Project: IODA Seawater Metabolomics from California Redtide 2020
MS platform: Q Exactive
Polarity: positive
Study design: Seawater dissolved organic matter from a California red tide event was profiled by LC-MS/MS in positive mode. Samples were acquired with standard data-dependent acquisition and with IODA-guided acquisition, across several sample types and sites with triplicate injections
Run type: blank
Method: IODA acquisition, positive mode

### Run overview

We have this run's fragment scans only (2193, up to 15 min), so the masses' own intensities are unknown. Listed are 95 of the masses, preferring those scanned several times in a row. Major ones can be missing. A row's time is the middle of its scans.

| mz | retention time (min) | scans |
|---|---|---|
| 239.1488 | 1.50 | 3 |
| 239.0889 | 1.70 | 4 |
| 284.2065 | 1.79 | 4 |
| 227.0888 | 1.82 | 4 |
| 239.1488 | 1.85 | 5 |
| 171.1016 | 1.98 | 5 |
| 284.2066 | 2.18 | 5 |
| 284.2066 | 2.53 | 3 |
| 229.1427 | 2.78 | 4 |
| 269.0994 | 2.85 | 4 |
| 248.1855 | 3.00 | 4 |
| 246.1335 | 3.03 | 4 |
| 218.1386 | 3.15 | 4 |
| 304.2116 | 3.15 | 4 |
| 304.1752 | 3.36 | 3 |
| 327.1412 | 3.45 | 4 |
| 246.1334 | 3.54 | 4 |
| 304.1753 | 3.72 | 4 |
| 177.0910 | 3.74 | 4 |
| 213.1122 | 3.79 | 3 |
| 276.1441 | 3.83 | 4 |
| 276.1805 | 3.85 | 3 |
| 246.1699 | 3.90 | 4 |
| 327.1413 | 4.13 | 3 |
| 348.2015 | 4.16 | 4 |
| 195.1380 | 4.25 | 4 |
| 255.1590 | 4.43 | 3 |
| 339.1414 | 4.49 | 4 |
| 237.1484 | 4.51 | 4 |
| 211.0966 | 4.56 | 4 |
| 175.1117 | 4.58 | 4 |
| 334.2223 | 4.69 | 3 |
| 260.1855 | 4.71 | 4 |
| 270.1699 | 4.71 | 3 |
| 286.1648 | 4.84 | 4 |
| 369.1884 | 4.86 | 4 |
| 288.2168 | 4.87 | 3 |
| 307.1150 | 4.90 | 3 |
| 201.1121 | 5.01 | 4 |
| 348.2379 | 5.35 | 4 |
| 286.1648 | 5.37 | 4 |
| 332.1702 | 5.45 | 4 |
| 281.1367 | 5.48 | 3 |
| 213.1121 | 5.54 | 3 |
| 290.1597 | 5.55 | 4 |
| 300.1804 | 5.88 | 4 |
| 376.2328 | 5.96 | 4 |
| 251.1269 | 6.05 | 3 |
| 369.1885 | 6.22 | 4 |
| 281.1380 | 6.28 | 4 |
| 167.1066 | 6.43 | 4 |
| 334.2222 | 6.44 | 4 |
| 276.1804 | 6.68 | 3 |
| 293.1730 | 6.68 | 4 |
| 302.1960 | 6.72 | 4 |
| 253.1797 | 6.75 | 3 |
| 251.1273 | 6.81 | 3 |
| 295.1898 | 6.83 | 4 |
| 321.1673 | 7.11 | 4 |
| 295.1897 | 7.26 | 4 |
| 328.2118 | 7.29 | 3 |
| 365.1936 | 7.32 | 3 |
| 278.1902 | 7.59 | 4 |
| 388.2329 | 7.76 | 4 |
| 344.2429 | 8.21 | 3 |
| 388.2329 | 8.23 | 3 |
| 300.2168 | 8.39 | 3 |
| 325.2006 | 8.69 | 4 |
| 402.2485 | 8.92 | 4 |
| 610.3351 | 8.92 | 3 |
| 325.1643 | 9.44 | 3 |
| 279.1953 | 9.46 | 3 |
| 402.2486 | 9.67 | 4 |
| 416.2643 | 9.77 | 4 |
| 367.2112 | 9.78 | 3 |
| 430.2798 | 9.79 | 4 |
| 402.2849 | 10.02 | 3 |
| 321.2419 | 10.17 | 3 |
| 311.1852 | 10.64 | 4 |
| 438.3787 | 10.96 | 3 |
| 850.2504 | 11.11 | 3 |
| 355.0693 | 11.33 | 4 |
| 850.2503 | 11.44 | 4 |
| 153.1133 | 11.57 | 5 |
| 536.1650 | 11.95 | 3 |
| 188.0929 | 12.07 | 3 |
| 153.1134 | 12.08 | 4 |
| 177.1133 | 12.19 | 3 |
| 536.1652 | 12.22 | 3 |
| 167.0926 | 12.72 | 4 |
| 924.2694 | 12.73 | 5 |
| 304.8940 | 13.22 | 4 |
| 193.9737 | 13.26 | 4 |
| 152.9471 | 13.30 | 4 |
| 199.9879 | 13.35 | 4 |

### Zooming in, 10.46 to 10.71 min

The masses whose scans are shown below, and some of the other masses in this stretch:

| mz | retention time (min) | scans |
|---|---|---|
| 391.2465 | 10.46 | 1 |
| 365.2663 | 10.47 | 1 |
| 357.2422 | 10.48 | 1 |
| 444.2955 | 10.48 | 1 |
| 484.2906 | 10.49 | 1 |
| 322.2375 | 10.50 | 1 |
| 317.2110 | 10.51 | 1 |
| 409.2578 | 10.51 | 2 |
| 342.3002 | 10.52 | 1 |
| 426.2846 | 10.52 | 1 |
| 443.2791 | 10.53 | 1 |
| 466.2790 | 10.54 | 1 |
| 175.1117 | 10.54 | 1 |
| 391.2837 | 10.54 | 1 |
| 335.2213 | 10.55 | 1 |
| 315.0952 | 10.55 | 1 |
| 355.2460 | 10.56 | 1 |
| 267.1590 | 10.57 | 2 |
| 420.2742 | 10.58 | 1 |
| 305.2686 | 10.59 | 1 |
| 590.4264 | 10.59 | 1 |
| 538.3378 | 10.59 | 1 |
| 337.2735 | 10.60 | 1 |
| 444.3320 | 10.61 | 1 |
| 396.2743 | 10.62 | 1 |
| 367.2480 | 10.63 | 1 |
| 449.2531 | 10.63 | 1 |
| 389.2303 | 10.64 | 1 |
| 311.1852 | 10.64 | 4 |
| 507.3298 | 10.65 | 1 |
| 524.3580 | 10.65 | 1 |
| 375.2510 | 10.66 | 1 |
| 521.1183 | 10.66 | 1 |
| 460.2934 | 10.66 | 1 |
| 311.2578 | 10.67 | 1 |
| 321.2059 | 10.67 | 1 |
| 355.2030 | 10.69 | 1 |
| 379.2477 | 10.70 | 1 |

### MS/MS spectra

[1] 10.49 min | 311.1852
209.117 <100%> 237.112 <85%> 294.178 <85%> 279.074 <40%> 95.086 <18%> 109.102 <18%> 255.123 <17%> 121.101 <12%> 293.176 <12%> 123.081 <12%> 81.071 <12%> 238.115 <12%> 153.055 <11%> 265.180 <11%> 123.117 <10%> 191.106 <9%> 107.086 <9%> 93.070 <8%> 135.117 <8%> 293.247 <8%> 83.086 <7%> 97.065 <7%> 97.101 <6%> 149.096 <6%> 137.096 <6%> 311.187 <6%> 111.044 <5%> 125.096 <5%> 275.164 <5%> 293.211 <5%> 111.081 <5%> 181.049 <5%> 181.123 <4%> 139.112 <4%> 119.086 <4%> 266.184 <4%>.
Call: Mass differences fit H2O to 293.176, CH2O2 to 265.180, C4H8 to 255.123. Fragments: 293.176 C17H25O4+, 255.123 C13H19O5+, 237.112 C13H17O4+, 209.117 C12H17O3+, 109.102 C8H13+, 95.086 C7H11+. Ion C17H27O5+, likely [M+H]+ of C17H26O5; structure open. (p = 0.75)

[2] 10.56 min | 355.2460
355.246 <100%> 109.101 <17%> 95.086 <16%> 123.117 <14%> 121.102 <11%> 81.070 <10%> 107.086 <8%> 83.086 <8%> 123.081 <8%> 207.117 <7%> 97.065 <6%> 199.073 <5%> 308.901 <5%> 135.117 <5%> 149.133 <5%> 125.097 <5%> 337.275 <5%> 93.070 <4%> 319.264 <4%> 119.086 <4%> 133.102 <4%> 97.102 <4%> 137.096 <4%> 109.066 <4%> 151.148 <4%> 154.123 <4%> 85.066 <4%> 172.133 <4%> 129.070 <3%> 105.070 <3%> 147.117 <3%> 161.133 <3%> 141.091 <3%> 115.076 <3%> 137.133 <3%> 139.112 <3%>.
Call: By mass alone: 123.117 C9H15+, 109.101 C8H13+, 107.086 C8H11+, 95.086 C7H11+, 81.070 C6H9+.

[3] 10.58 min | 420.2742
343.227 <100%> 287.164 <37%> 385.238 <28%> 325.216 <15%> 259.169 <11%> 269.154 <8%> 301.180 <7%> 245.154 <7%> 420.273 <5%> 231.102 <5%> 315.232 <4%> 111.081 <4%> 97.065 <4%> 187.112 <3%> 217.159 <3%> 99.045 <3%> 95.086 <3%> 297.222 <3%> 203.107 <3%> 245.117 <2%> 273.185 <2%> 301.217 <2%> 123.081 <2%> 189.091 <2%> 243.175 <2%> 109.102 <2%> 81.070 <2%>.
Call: Fragments: 385.238 C24H33O4+, 343.227 C22H31O3+, 325.216 C22H29O2+, 301.180 C19H25O3+, 287.164 C18H23O3+, 259.169 C17H23O2+. Ion C24H38NO5+, likely [M+NH4]+ of C24H34O5; structure open. (p = 0.99)

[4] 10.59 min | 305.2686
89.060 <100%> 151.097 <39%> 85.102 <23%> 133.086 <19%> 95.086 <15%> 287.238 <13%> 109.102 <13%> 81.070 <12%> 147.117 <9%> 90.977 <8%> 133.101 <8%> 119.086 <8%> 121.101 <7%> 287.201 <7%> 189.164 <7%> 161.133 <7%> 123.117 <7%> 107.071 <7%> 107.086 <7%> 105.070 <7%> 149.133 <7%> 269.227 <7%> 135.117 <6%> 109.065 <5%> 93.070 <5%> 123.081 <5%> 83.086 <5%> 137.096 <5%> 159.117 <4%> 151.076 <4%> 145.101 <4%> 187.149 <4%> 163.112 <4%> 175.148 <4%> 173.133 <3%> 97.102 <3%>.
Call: [M+H]+ of C17H36O4; a weak lead is 2-[2-(2-undecoxyethoxy)ethoxy]ethanol, CCCCCCCCCCCOCCOCCOCCO or something close to it. (p = 0.66)

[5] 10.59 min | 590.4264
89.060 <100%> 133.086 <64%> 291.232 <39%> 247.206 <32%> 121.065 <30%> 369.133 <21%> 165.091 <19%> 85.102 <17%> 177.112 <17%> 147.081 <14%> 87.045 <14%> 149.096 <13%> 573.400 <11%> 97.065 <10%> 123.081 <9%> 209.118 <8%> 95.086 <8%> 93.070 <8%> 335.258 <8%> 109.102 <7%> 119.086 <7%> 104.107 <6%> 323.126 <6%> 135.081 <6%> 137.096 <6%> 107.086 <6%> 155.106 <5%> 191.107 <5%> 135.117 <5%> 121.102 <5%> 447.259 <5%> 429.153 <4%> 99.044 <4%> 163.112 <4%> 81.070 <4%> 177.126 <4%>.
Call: Fragment formulas: 291.232 C19H31O2+, 247.206 C17H27O+. The ion is C31H60NO9+. (p = 1.00) Likely class: Phenol ethers.

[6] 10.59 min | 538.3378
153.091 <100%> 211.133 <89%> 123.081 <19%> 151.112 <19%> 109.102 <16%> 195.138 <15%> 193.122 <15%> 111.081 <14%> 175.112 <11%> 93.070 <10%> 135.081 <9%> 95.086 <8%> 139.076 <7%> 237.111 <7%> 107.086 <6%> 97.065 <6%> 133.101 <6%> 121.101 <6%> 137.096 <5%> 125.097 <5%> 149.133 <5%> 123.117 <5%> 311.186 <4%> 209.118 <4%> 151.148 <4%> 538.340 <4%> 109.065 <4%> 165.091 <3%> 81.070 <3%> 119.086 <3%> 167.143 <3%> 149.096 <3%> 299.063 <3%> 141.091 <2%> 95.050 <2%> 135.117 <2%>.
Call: Fragments: 211.133 C12H19O3+, 153.091 C9H13O2+, 151.112 C10H15O+, 109.102 C8H13+. Ion C29H48NO8+, likely [M+NH4]+ of C29H44O8; structure open. (p = 0.72)

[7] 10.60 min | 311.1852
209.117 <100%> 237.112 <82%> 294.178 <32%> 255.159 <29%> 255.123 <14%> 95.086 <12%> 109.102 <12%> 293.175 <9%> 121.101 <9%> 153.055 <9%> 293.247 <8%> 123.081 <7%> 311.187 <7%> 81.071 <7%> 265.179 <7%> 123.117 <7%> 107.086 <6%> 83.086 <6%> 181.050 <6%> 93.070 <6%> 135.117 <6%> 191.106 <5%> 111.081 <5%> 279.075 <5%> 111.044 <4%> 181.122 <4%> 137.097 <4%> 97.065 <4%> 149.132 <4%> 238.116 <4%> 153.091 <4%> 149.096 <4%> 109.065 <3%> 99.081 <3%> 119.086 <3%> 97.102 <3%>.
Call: Mass differences fit C4H8 to 255.123. Fragment formulas: 255.159 C14H23O4+, 237.112 C13H17O4+, 209.117 C12H17O3+. Ion C17H27O5+, likely [M+H]+ of C17H26O5; structure open. (p = 0.71)

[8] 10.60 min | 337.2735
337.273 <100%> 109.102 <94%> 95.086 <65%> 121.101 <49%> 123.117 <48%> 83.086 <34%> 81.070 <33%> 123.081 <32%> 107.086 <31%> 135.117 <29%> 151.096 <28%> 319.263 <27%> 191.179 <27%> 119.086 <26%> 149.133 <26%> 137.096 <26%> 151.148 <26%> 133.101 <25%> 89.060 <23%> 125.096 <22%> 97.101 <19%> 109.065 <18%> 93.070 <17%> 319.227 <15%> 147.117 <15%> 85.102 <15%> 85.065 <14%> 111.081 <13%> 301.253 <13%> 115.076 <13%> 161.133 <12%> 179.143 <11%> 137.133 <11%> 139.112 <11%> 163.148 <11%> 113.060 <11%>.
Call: Fragment formulas: 123.117 C9H15+, 109.102 C8H13+, 95.086 C7H11+. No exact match. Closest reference: FA 20:2 ([M+H]+ 309.2788), shifted by +27.9949 (+CO). That gives C21H36O3 ([M+H]+). The formula is firmer than the structure.

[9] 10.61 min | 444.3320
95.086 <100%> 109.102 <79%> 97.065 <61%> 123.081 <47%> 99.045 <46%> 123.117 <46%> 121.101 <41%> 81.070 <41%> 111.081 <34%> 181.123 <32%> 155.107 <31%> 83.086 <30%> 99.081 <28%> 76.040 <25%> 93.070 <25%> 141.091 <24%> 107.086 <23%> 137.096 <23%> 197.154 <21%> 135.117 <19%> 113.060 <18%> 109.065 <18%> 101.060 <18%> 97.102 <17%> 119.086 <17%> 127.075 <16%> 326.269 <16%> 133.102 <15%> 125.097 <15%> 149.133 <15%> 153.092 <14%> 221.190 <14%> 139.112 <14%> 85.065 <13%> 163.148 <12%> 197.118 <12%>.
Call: Assigned ions: 123.117 C9H15+, 109.102 C8H13+, 99.045 C5H7O2+, 97.065 C6H9O+, 95.086 C7H11+, 81.070 C6H9+. The ion is C24H46NO6+. (p = 0.94)

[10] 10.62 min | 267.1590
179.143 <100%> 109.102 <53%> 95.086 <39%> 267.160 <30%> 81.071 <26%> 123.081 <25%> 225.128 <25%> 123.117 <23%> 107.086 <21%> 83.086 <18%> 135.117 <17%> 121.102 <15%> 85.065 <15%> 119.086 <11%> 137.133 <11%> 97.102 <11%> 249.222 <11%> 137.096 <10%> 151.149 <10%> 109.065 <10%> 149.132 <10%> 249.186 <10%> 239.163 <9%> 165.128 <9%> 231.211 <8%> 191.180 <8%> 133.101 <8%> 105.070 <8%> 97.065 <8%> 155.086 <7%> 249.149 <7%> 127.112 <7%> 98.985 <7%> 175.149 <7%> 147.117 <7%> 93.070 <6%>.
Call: Assigned ions: 179.143 C12H19O+, 109.102 C8H13+, 95.086 C7H11+, 81.071 C6H9+. The ion is C15H23O4+. (p = 1.00)

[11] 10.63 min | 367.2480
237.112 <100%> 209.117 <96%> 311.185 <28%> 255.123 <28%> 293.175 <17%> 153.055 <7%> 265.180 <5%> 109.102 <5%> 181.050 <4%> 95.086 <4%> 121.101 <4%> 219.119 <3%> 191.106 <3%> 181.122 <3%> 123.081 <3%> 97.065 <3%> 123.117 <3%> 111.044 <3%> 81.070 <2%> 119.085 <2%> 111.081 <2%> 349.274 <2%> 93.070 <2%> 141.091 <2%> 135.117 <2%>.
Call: Mass differences fit C4H8 to 311.185. Peaks explained: 237.112 C13H17O4+, 209.117 C12H17O3+. Ion C21H35O5+, likely [M+H]+ of C21H34O5; structure open. (p = 0.86)

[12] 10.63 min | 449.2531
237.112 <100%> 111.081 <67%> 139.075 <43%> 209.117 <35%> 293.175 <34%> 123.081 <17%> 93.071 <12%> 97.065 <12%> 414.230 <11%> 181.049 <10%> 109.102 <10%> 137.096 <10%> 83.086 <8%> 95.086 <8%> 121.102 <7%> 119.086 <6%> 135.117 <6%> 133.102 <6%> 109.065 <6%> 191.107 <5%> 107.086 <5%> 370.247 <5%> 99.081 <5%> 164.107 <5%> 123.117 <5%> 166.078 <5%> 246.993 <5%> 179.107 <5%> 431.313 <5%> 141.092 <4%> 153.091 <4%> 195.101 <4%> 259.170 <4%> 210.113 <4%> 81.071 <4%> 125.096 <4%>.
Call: Assigned ions: 237.112 C13H17O4+, 111.081 C7H11O+. The ion is C25H37O7+. (p = 0.97)

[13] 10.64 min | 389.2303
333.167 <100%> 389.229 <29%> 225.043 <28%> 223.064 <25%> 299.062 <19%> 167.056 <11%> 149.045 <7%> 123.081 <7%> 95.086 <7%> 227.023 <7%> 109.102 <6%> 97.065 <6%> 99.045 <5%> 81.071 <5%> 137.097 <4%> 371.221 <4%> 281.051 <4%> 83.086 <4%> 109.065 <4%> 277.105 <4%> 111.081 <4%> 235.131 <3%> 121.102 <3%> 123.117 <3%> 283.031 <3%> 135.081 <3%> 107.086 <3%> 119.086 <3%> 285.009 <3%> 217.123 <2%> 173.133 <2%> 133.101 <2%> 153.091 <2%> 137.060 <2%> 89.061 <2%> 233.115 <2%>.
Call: Appears at about the same time as scan 11, and together they fit one molecule, C21H34O5, as [M+H]+ there and [M+Na]+ here. The ion is then C21H34NaO5+.

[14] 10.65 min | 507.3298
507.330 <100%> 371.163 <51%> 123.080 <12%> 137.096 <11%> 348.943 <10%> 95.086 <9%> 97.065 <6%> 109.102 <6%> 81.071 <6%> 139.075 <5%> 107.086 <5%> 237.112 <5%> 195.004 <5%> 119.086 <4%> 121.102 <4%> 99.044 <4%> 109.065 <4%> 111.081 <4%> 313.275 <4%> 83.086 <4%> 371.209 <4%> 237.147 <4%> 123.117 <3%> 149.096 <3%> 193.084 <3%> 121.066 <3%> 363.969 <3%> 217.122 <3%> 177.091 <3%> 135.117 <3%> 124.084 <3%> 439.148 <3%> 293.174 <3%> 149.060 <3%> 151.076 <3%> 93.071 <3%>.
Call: Tentative composition C27H48NaO7+. Another ion of the same compound would help confirm this.

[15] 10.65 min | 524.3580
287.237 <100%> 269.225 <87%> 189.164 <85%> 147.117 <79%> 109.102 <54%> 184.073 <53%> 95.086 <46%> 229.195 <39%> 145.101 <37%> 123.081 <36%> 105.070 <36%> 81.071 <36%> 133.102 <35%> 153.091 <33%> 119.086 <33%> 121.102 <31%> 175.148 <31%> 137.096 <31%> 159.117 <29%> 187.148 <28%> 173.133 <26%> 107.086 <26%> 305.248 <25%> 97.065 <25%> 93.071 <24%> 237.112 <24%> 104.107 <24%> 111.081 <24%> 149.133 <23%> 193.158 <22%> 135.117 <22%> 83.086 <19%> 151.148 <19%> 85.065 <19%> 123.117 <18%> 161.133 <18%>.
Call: By mass alone: 147.117 C11H15+, 145.101 C11H13+, 109.102 C8H13+, 105.070 C8H9+, 95.086 C7H11+.

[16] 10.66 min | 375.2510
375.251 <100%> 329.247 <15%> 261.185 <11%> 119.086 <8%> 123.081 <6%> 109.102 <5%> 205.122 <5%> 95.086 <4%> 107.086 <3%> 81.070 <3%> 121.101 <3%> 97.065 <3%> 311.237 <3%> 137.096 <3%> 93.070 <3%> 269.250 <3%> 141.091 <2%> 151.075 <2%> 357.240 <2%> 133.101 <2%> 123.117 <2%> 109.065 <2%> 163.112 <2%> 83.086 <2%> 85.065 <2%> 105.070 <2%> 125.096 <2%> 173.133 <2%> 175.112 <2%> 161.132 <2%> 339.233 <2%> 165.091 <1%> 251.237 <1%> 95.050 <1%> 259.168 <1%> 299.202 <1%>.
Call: Mass differences fit H2O to 357.240, CH2O2 to 329.247, CH2O2 + H2O to 311.237. Candidate ion formulas, none certain: C23H35O4+, score 0.70; C21H36NaO4+, score 0.11. Assuming C23H35O4+: assigned ions: 329.247 C22H33O2+, 261.185 C17H25O2+. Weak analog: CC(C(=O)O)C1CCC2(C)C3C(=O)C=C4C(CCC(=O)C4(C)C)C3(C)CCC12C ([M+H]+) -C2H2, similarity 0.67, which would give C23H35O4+.

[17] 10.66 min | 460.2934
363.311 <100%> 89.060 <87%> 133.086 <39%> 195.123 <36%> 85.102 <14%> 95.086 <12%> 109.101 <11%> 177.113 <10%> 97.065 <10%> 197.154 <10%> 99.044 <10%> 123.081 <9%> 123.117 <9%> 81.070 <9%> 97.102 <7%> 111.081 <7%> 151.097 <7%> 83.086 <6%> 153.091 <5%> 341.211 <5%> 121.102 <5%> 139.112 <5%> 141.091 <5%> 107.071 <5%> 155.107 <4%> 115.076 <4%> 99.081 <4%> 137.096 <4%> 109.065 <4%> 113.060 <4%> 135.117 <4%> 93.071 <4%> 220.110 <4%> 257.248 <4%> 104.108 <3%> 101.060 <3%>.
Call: Assigned ions: 363.311 C20H43O5+, 195.123 C8H19O5+, 133.086 C6H13O3+, 95.086 C7H11+, 89.060 C4H9O2+, 85.102 C6H13+. [M+NH4]+ of C20H42O8S; a weak lead is CCCCCCCCCCCCOCCOCCOCCOCCOS(=O)(=O)O or something close to it. (p = 0.51)

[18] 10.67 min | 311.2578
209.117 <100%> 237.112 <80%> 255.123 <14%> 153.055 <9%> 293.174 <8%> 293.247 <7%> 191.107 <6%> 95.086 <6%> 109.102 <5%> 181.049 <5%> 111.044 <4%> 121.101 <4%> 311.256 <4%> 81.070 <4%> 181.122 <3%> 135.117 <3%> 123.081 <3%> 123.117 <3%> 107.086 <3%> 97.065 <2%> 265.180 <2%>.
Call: The ion is C19H35O3+. This scan alone may not settle the call. Some main peaks are unassigned, so the spectrum may be mixed.

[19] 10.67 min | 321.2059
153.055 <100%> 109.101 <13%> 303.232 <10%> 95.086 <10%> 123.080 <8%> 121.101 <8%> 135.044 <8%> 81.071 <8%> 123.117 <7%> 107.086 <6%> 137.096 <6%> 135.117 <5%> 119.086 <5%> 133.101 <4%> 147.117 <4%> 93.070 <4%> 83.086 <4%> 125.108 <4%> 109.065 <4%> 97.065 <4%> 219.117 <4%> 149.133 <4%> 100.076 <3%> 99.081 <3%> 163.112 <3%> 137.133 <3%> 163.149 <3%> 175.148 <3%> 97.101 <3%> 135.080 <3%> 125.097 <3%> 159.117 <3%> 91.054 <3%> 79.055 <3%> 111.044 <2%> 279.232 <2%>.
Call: Fragment formulas: 153.055 C8H9O3+, 135.044 C8H7O2+, 123.117 C9H15+, 109.101 C8H13+, 95.086 C7H11+, 81.071 C6H9+. Ion C19H29O4+, likely [M+H]+ of C19H28O4; structure open. (p = 0.88).
Structure candidates for C19H28O4 [M+H]+, most likely first:
- CCCCCCCCCCC(=O)Oc1ccc(C(C)=O)c(O)c1 (in silico), p=0.06
- CCCCCCCCCCC(=O)Oc1ccc(C=O)cc1OC (in silico), p=0.04
- none of these, p=0.90

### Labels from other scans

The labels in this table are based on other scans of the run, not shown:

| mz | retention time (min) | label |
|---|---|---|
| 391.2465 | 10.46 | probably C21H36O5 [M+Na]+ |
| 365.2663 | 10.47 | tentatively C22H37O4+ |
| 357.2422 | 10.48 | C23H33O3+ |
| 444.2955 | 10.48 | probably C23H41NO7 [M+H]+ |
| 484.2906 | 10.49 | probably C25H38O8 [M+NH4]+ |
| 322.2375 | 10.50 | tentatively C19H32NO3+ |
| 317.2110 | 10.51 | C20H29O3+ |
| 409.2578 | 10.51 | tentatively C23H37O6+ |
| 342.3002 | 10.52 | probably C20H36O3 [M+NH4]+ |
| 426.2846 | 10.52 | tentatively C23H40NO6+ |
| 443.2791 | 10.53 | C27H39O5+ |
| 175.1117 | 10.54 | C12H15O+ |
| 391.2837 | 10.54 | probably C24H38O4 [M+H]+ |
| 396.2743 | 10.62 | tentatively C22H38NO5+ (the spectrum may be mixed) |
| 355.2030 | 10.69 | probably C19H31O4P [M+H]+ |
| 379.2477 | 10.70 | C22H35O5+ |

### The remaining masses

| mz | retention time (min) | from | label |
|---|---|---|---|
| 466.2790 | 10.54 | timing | probably [M+Na]+ of the molecule that gives 444.2955 (C23H41NO7) |
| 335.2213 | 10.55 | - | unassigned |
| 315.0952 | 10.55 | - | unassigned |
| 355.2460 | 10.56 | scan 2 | unassigned |
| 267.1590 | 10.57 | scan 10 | C15H23O4+ |
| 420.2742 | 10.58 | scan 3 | probably C24H34O5 [M+NH4]+ |
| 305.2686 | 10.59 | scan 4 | tentatively 2-[2-(2-undecoxyethoxy)ethoxy]ethanol or an isomer, C17H36O4 [M+H]+, usually a lab contaminant |
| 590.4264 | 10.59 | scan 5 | C31H60NO9+ |
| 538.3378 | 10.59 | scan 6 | probably C29H44O8 [M+NH4]+ |
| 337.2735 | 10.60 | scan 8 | probably C21H36O3 [M+H]+ |
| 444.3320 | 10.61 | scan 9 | C24H46NO6+ |
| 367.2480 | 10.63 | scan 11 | probably C21H34O5 [M+H]+ |
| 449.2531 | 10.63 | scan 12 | C25H37O7+ |
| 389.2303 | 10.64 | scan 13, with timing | probably [M+Na]+ of the molecule that gives 367.2480 (C21H34O5) |
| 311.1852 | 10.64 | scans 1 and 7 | probably C17H26O5 [M+H]+ |
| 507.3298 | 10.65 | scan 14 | tentatively C27H48NaO7+ |
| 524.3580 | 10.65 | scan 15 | unassigned |
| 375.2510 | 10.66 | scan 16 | unassigned |
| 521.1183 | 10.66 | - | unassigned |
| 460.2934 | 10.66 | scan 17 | tentatively CCCCCCCCCCCCOCCOCCOCCOCCOS(=O)(=O)O or an isomer, C20H42O8S [M+NH4]+, usually a lab contaminant |
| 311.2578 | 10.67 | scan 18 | probably C19H35O3+ (the spectrum may be mixed) |
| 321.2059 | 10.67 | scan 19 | probably C19H28O4 [M+H]+ |

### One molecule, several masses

- At 10.48 min, 2 masses probably come from one molecule, C23H41NO7: 444.2955 [M+H]+ and 466.2790 [M+Na]+.
- At 10.63 min, 2 masses probably come from one molecule, C21H34O5: 367.2480 [M+H]+ and 389.2303 [M+Na]+.